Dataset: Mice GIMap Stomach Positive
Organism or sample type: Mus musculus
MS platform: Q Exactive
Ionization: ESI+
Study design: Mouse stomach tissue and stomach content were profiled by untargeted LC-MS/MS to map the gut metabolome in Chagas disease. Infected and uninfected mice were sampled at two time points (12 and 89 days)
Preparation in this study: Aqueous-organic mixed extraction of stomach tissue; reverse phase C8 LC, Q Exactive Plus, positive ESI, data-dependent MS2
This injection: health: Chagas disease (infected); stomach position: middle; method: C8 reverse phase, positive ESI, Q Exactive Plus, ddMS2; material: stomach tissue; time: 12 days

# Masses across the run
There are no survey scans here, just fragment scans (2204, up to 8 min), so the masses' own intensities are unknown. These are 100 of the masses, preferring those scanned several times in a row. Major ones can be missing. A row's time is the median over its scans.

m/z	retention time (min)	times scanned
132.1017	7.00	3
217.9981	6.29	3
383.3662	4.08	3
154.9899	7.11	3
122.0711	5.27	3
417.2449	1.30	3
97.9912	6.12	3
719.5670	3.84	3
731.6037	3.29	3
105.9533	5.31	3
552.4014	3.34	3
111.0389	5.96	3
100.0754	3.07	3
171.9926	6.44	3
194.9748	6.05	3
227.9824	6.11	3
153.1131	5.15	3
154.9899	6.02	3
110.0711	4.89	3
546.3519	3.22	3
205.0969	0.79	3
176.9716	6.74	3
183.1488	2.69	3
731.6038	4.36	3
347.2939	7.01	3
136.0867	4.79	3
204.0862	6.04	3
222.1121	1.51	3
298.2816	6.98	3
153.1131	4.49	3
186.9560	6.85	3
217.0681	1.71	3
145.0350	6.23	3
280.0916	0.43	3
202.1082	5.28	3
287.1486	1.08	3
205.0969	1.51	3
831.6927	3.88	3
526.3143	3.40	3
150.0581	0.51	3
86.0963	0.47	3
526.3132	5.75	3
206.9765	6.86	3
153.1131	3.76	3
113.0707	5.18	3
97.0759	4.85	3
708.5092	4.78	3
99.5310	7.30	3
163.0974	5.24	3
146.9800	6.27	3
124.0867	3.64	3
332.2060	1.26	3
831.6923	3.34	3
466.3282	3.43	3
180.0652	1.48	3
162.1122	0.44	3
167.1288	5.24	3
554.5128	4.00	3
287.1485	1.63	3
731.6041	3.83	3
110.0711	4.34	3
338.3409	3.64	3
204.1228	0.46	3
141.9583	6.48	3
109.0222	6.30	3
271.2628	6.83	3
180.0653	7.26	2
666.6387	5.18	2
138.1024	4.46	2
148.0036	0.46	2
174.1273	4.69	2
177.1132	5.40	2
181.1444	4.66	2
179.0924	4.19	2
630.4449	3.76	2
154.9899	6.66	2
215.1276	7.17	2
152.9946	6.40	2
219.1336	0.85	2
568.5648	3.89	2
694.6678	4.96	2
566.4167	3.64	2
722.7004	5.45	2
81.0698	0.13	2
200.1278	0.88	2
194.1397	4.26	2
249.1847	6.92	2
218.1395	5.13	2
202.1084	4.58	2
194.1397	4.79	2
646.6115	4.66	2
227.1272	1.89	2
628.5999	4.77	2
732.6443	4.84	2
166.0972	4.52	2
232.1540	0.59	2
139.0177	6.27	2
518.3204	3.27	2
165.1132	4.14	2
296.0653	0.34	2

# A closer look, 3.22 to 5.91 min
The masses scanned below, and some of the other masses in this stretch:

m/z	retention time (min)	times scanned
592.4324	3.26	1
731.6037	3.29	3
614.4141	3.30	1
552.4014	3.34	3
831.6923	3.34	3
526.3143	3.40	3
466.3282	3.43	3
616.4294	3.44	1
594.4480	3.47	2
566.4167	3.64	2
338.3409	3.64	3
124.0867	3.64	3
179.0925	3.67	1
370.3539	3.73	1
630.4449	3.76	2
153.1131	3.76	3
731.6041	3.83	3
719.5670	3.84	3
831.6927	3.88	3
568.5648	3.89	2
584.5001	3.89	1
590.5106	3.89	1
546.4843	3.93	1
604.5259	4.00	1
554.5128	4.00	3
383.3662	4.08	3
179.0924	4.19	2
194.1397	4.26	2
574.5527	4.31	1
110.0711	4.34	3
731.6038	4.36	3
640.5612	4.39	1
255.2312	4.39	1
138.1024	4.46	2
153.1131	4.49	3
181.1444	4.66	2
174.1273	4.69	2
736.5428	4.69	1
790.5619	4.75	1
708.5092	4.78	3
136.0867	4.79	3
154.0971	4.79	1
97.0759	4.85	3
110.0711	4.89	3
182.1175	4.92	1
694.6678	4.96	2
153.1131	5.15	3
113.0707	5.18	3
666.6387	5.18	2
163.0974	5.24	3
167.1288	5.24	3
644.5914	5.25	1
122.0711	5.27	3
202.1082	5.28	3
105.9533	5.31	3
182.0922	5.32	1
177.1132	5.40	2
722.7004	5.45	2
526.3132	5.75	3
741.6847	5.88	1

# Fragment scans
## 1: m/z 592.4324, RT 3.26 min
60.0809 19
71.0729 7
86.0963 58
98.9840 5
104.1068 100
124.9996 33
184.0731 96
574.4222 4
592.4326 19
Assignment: [M+H]+ of LPC 23:1, C31H62NO7P (rule-based lipid annotation). The chain is known only by its carbons and double bonds.
Assigned peaks: m/z 592.4326 precursor; m/z 184.0731 C5H15NO4P+; m/z 124.9996 C2H6O4P+; m/z 104.1068 C5H14NO+; m/z 98.9840 H4O4P+; m/z 86.0963 C5H12N+; m/z 60.0809 C3H10N+

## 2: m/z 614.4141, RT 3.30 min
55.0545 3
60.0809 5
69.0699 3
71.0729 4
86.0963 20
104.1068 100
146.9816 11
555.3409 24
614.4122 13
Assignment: Appears at about the same time as scan 1, and together they fit one molecule, C31H62NO7P, as [M+H]+ there and [M+Na]+ here. A weak lead: LPC 23:1, C31H62NO7P, [M+Na]+. (p = 0.52).
Assigned peaks: m/z 614.4122 precursor; m/z 555.3409 C28H53NaO7P+ loss of C3H9N; m/z 146.9816 C2H5NaO4P+; m/z 104.1068 C5H14NO+; m/z 86.0963 C5H12N+; m/z 60.0809 C3H10N+

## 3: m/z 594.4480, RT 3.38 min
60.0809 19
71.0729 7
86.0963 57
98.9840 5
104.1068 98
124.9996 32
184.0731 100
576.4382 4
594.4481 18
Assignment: Fragments are those of a lysophosphatidylcholine. Mass fits LPC 23:0, C31H64NO7P, as [M+H]+.
Assigned peaks: m/z 594.4481 precursor; m/z 576.4382 C31H63NO6P+ loss of H2O; m/z 184.0731 C5H15NO4P+; m/z 124.9996 C2H6O4P+; m/z 104.1068 C5H14NO+; m/z 98.9840 H4O4P+; m/z 86.0963 C5H12N+; m/z 60.0809 C3H10N+

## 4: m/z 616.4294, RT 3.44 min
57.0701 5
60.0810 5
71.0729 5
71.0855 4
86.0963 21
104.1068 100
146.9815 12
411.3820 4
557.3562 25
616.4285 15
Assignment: Comes out with scan 3, and together they fit one molecule, C31H64NO7P, as [M+H]+ there and [M+Na]+ here. The ion is then C31H64NNaO7P+.
Assigned peaks: m/z 616.4285 precursor; m/z 557.3562 C28H55NaO7P+ loss of C3H9N; m/z 411.3820 C26H51O3+; m/z 146.9815 C2H5NaO4P+; m/z 104.1068 C5H14NO+; m/z 86.0963 C5H12N+; m/z 60.0810 C3H10N+; m/z 57.0701 C4H9+

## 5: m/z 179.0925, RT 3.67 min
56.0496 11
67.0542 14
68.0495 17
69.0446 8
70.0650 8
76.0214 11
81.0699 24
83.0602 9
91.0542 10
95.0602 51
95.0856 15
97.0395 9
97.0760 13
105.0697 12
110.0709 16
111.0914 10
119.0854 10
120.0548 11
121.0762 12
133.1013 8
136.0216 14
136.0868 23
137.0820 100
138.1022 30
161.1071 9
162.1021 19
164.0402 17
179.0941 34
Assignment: Best ion formula, uncertain: C8H11N4O+. (p = 0.53).
Assigned peaks: m/z 179.0941 precursor; m/z 137.0820 C6H9N4+ loss of C2H2O; m/z 136.0868 C7H10N3+ loss of HNCO; m/z 121.0762 C7H9N2+ loss of CH2N2O; m/z 120.0548 C6H6N3+ loss of C2H5NO; m/z 111.0914 C6H11N2+ loss of C2N2O; m/z 110.0709 C5H8N3+ loss of C3H3NO; m/z 97.0760 C5H9N2+ loss of C3H2N2O; m/z 97.0395 C4H5N2O+ loss of C4H6N2; m/z 95.0602 C5H7N2+ loss of C3H4N2O; m/z 83.0602 C4H7N2+ loss of C4H4N2O; m/z 81.0699 C6H9+ loss of C2H2N4O; m/z 70.0650 C4H8N+ loss of C4H3N3O; m/z 69.0446 C3H5N2+ loss of C5H6N2O; m/z 68.0495 C4H6N+ loss of C4H5N3O; m/z 67.0542 C5H7+ loss of C3H4N4O; m/z 56.0496 C3H6N+ loss of C5H5N3O

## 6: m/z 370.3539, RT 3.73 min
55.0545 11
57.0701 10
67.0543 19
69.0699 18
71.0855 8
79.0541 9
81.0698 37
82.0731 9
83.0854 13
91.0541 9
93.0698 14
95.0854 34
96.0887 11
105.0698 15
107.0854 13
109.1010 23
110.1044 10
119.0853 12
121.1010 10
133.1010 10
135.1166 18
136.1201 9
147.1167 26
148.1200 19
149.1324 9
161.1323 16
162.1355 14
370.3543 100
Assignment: Ion formula C27H45+; adduct and structure open. (p = 0.98) Likely class: Steroids and steroid derivatives. The selected precursor is its M+1 isotope peak.

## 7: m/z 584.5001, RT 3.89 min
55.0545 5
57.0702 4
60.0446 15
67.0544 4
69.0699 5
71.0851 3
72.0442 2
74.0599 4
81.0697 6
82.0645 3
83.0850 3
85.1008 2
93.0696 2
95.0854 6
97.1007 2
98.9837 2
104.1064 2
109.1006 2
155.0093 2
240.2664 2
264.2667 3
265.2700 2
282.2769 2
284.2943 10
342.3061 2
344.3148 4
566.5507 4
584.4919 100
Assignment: Small ions: 109.1006 C8H13+, 104.1064 C5H14NO+, 97.1007 C7H13+, 95.0854 C7H11+, 93.0696 C7H9+, 85.1008 C6H13+, 83.0850 C6H11+, 82.0645 C5H8N+, 81.0697 C6H9+, 74.0599 C3H8NO+, 72.0442 C3H6NO+, 71.0851 C5H11+, 69.0699 C5H9+, 67.0544 C5H7+, 60.0446 C2H6NO+, 57.0702 C4H9+, 55.0545 C4H7+.

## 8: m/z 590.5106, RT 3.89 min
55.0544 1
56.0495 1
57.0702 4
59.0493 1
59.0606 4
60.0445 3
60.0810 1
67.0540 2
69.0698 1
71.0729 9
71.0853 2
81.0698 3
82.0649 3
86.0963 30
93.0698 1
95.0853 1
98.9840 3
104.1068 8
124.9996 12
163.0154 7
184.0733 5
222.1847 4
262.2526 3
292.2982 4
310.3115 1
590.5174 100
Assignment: Small ions: 104.1068 C5H14NO+, 86.0963 C5H12N+, 82.0649 C5H8N+, 81.0698 C6H9+, 71.0853 C5H11+, 67.0540 C5H7+, 60.0445 C2H6NO+, 59.0606 C2H7N2+, 57.0702 C4H9+. Often a marker: 104.1068 (choline); isomers are possible.

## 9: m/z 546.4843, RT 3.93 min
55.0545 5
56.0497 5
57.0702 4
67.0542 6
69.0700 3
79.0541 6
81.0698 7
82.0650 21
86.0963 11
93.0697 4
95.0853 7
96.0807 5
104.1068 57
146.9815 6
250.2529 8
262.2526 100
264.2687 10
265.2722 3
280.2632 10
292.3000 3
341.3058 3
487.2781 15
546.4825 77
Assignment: Small ions: 104.1068 C5H14NO+, 96.0807 C6H10N+, 95.0853 C7H11+, 86.0963 C5H12N+, 82.0650 C5H8N+, 81.0698 C6H9+, 79.0541 C6H7+, 67.0542 C5H7+, 56.0497 C3H6N+. Often a marker: 104.1068 (choline); isomers are possible.

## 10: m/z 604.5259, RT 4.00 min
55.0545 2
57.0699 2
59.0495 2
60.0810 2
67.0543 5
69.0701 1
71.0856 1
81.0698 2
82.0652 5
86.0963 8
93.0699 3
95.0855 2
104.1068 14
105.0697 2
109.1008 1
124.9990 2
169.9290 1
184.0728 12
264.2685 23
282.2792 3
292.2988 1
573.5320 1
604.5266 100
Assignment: Small ions: 109.1008 C8H13+, 105.0697 C8H9+, 104.1068 C5H14NO+, 95.0855 C7H11+, 93.0699 C7H9+, 86.0963 C5H12N+, 82.0652 C5H8N+, 81.0698 C6H9+, 71.0856 C5H11+, 69.0701 C5H9+, 67.0543 C5H7+, 60.0810 C3H10N+, 59.0495 C3H7O+, 57.0699 C4H9+, 55.0545 C4H7+. Often a marker: 104.1068 (choline); isomers are possible.

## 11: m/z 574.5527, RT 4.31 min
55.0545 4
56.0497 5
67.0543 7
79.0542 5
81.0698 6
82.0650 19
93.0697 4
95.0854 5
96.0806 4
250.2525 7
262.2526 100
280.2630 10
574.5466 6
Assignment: Probably Cer 38:2;O2, C38H73NO3, as [M+H-H2O]+. (p = 0.73).
Assigned peaks: m/z 280.2630 C18H34NO+; m/z 262.2526 C18H32N+; m/z 250.2525 C17H32N+; m/z 96.0806 C6H10N+; m/z 95.0854 C7H11+; m/z 82.0650 C5H8N+; m/z 81.0698 C6H9+; m/z 79.0542 C6H7+; m/z 67.0543 C5H7+; m/z 56.0497 C3H6N+; m/z 55.0545 C4H7+

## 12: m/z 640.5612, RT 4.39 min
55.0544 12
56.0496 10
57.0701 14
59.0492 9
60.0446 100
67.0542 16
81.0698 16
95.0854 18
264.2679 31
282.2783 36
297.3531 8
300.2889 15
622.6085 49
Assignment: A weak lead: Cer 40:3;O2, C40H75NO3, [M+Na]+. This ion alone may not settle the call. (p = 0.68).
Assigned peaks: m/z 300.2889 C18H38NO2+; m/z 282.2783 C18H36NO+; m/z 264.2679 C18H34N+; m/z 95.0854 C7H11+; m/z 81.0698 C6H9+; m/z 67.0542 C5H7+; m/z 60.0446 C2H6NO+; m/z 59.0492 C3H7O+; m/z 57.0701 C4H9+; m/z 56.0496 C3H6N+; m/z 55.0544 C4H7+

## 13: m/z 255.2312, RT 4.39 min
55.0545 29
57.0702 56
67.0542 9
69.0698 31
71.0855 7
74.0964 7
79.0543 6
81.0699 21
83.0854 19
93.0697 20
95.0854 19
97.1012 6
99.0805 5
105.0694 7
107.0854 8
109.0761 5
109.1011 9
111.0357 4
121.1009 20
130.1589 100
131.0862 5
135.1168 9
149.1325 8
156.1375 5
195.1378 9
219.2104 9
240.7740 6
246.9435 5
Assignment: Ion formula C16H31O2+; adduct and structure open. (p = 1.00). Likely class: Fatty Acyls.
Assigned peaks: m/z 219.2104 C16H27+ loss of 2 H2O; m/z 135.1168 C10H15+; m/z 121.1009 C9H13+; m/z 109.1011 C8H13+ loss of C8H18O2; m/z 107.0854 C8H11+; m/z 105.0694 C8H9+; m/z 99.0805 C6H11O+ loss of C10H20O; m/z 97.1012 C7H13+ loss of C9H18O2; m/z 95.0854 C7H11+ loss of C9H20O2; m/z 93.0697 C7H9+; m/z 83.0854 C6H11+ loss of C10H20O2; m/z 81.0699 C6H9+ loss of C10H22O2; m/z 79.0543 C6H7+; m/z 71.0855 C5H11+ loss of C11H20O2; m/z 69.0698 C5H9+ loss of C11H22O2; m/z 67.0542 C5H7+ loss of C11H24O2; m/z 57.0702 C4H9+ loss of C12H22O2; m/z 55.0545 C4H7+

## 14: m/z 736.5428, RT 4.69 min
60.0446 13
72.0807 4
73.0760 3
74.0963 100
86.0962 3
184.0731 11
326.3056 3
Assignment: Small ions: 74.0963 C4H12N+, 60.0446 C2H6NO+.

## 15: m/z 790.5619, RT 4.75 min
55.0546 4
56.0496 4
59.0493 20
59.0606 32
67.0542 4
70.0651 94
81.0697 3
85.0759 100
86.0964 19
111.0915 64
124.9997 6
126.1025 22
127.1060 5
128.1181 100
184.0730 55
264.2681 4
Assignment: Small ions: 128.1181 C6H14N3+, 126.1025 C6H12N3+, 111.0915 C6H11N2+, 86.0964 C5H12N+, 85.0759 C4H9N2+, 70.0651 C4H8N+, 59.0606 C2H7N2+, 59.0493 C3H7O+. Often a marker: 70.0651 (proline immonium); isomers are possible.

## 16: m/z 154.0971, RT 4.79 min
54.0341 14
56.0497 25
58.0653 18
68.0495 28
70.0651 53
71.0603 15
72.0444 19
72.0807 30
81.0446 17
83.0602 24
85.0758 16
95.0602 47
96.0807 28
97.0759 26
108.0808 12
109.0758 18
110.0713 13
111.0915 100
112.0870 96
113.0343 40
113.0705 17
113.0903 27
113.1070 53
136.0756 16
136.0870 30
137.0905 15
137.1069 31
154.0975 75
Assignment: Likely formula C7H11N3O ([M+H]+, ion C7H12N3O+). (p = 0.87).
Assigned peaks: m/z 154.0975 precursor; m/z 136.0870 C7H10N3+ loss of H2O; m/z 113.0705 C5H9N2O+ loss of C2H3N; m/z 112.0870 C5H10N3+ loss of C2H2O; m/z 111.0915 C6H11N2+ loss of HNCO; m/z 110.0713 C5H8N3+ loss of C2H4O; m/z 109.0758 C6H9N2+ loss of CH3NO; m/z 97.0759 C5H9N2+ loss of C2H3NO; m/z 96.0807 C6H10N+ loss of CH2N2O; m/z 95.0602 C5H7N2+ loss of C2H5NO; m/z 85.0758 C4H9N2+ loss of C3H3NO; m/z 83.0602 C4H7N2+ loss of C3H5NO; m/z 81.0446 C4H5N2+ loss of C3H7NO; m/z 72.0807 C4H10N+ loss of C3H2N2O; m/z 72.0444 C3H6NO+ loss of C4H6N2; m/z 71.0603 C3H7N2+ loss of C4H5NO; m/z 70.0651 C4H8N+ loss of C3H4N2O; m/z 68.0495 C4H6N+ loss of C3H6N2O; m/z 58.0653 C3H8N+ loss of C4H4N2O; m/z 56.0497 C3H6N+ loss of C4H6N2O; m/z 54.0341 C3H4N+ loss of C4H8N2O
Chance of each structure for C7H11N3O [M+H]+: N-Acetylhistamine, CC(=O)NCCc1c[nH]cn1: 0.37; not listed: 0.63

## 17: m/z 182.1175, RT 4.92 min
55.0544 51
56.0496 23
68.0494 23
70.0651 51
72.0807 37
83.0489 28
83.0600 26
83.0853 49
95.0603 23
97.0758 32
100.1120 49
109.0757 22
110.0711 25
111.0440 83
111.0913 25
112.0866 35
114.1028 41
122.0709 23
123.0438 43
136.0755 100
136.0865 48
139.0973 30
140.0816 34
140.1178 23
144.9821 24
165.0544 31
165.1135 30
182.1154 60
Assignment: Ranked ion formulas (unconfirmed): C10H16NO2+, score 0.60. Top candidate: [M+H]+ of C10H15NO2. If C10H16NO2+: peaks explained: 136.0755 C8H10NO+, 123.0438 C7H7O2+, 111.0440 C6H7O2+, 100.1120 C6H14N+, 83.0853 C6H11+, 83.0489 C5H7O+, 72.0807 C4H10N+, 70.0651 C4H8N+, 68.0494 C4H6N+, 56.0496 C3H6N+, 55.0544 C4H7+. Precursor loses C2H6O to 136.0755, C3H9N to 123.0438.

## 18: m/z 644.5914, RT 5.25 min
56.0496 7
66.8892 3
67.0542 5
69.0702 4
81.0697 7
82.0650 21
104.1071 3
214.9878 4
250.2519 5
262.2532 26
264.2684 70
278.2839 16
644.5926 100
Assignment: A weak lead: Cer 40:1;O2, C40H79NO3, [M+Na]+. (p = 0.53).
Assigned peaks: m/z 644.5926 precursor; m/z 278.2839 C19H36N+; m/z 264.2684 C18H34N+; m/z 262.2532 C18H32N+; m/z 250.2519 C17H32N+; m/z 104.1071 C5H14NO+; m/z 82.0650 C5H8N+; m/z 81.0697 C6H9+; m/z 69.0702 C5H9+; m/z 67.0542 C5H7+; m/z 56.0496 C3H6N+

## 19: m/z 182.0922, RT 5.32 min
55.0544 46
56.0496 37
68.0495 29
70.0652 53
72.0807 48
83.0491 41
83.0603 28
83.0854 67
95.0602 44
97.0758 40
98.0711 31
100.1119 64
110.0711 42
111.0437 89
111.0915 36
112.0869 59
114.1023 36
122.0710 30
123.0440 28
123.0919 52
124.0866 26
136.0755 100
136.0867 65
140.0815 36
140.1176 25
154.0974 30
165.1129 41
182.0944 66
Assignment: Best ion formula, uncertain: C8H12N3O2+. (p = 0.69).
Assigned peaks: m/z 154.0974 C7H12N3O+ loss of CO; m/z 140.0815 C6H10N3O+ loss of C2H2O; m/z 136.0867 C7H10N3+ loss of CH2O2; m/z 124.0866 C6H10N3+ loss of C2H2O2; m/z 123.0919 C7H11N2+ loss of CHNO2; m/z 123.0440 C7H7O2+ loss of CH5N3; m/z 122.0710 C6H8N3+ loss of C2H4O2; m/z 112.0869 C5H10N3+ loss of C3H2O2; m/z 111.0915 C6H11N2+ loss of C2HNO2; m/z 111.0437 C6H7O2+ loss of C2H5N3; m/z 110.0711 C5H8N3+ loss of C3H4O2; m/z 98.0711 C4H8N3+ loss of C4H4O2; m/z 97.0758 C5H9N2+ loss of C3H3NO2; m/z 95.0602 C5H7N2+ loss of C3H5NO2; m/z 83.0854 C6H11+ loss of C2HN3O2; m/z 83.0603 C4H7N2+ loss of C4H5NO2; m/z 83.0491 C5H7O+ loss of C3H5N3O; m/z 72.0807 C4H10N+ loss of C4H2N2O2; m/z 70.0652 C4H8N+ loss of C4H4N2O2; m/z 68.0495 C4H6N+ loss of C4H6N2O2; m/z 56.0496 C3H6N+ loss of C5H6N2O2; m/z 55.0544 C4H7+ loss of C4H5N3O2
Chance of each structure for C8H11N3O2 [M+H]+: CC(=O)C(=O)NCCc1cnc[nH]1 (in silico): 0.11; not listed: 0.89

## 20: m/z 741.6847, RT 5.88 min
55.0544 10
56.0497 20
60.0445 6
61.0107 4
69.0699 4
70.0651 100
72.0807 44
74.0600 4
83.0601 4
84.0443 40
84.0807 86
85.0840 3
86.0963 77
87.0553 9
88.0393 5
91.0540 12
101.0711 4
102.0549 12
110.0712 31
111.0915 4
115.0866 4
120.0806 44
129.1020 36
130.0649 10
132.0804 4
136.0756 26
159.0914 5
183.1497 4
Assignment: Ranked ion formulas (unconfirmed): C48H89N2O3+, score 0.53. Top candidate: [M+H]+ of C48H88N2O3. If C48H89N2O3+: fragments: 183.1497 C10H19N2O+, 159.0914 C10H11N2+, 136.0756 C8H10NO+, 132.0804 C9H10N+, 130.0649 C9H8N+, 129.1020 C6H13N2O+, 120.0806 C8H10N+, 102.0549 C4H8NO2+, 91.0540 C7H7+, 88.0393 C3H6NO2+, 87.0553 C3H7N2O+, 86.0963 C5H12N+, 84.0807 C5H10N+, 84.0443 C4H6NO+, 74.0600 C3H8NO+, 72.0807 C4H10N+, 70.0651 C4H8N+, 69.0699 C5H9+, 60.0445 C2H6NO+, 56.0497 C3H6N+, 55.0544 C4H7+.

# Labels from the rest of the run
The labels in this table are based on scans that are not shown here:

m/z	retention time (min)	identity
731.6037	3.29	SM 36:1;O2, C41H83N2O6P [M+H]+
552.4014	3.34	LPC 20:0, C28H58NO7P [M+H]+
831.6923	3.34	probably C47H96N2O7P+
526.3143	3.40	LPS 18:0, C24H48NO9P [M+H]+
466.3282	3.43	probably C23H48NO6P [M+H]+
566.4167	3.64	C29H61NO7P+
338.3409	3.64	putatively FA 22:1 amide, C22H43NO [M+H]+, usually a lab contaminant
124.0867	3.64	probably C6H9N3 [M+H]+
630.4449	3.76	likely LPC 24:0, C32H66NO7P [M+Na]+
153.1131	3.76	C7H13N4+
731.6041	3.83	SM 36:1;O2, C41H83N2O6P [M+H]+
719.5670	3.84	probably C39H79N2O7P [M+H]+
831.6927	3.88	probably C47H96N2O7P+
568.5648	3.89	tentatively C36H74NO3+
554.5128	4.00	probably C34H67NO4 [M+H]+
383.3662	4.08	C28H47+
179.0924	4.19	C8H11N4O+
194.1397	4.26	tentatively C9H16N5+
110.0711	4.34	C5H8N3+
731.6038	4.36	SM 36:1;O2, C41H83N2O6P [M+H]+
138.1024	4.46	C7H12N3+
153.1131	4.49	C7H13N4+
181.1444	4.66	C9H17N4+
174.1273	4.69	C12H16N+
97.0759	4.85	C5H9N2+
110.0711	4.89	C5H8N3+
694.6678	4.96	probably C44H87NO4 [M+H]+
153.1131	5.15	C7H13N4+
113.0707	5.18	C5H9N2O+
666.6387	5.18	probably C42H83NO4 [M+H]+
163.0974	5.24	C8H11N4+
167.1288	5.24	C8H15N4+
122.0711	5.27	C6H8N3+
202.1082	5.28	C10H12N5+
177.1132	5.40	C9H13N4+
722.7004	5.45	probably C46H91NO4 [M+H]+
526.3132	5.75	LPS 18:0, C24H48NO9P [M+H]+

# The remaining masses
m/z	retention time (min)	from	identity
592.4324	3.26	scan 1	LPC 23:1, C31H62NO7P [M+H]+
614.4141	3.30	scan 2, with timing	probably [M+Na]+ of the molecule that gives 592.4324 (LPC 23:1)
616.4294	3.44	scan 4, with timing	probably [M+Na]+ of the molecule that gives 594.4480 (LPC 23:0)
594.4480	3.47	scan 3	LPC 23:0, C31H64NO7P [M+H]+
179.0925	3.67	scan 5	tentatively C8H11N4O+
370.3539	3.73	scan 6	perhaps an isotope peak of C27H45+
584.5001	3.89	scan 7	no label
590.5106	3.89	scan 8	no label
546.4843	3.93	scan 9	no label
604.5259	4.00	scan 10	no label
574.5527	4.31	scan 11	likely Cer 38:2;O2, C38H73NO3 [M+H-H2O]+
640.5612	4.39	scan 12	tentatively Cer 40:3;O2, C40H75NO3 [M+Na]+
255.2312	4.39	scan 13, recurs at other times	C16H31O2+ (perhaps background, or a peak's tail)
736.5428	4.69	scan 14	no label
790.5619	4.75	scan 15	no label
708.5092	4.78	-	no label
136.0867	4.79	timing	probably [M+H-H2O]+ of the molecule that gives 154.0971 (C7H11N3O)
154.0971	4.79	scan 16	probably C7H11N3O [M+H]+
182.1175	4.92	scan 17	no label
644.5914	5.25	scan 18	tentatively Cer 40:1;O2, C40H79NO3 [M+Na]+
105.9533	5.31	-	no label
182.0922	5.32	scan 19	tentatively C8H12N3O2+
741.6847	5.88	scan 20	no label

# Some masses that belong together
- At 3.26 min, 2 masses probably come from one molecule, LPC 23:1 (C31H62NO7P): 592.4324 [M+H]+ and 614.4141 [M+Na]+.
- At 3.47 min, 2 masses probably come from one molecule, LPC 23:0 (C31H64NO7P): 594.4480 [M+H]+ and 616.4294 [M+Na]+.
- At 4.79 min, 2 masses probably come from one molecule, C7H11N3O: 154.0971 [M+H]+ and 136.0867 [M+H-H2O]+.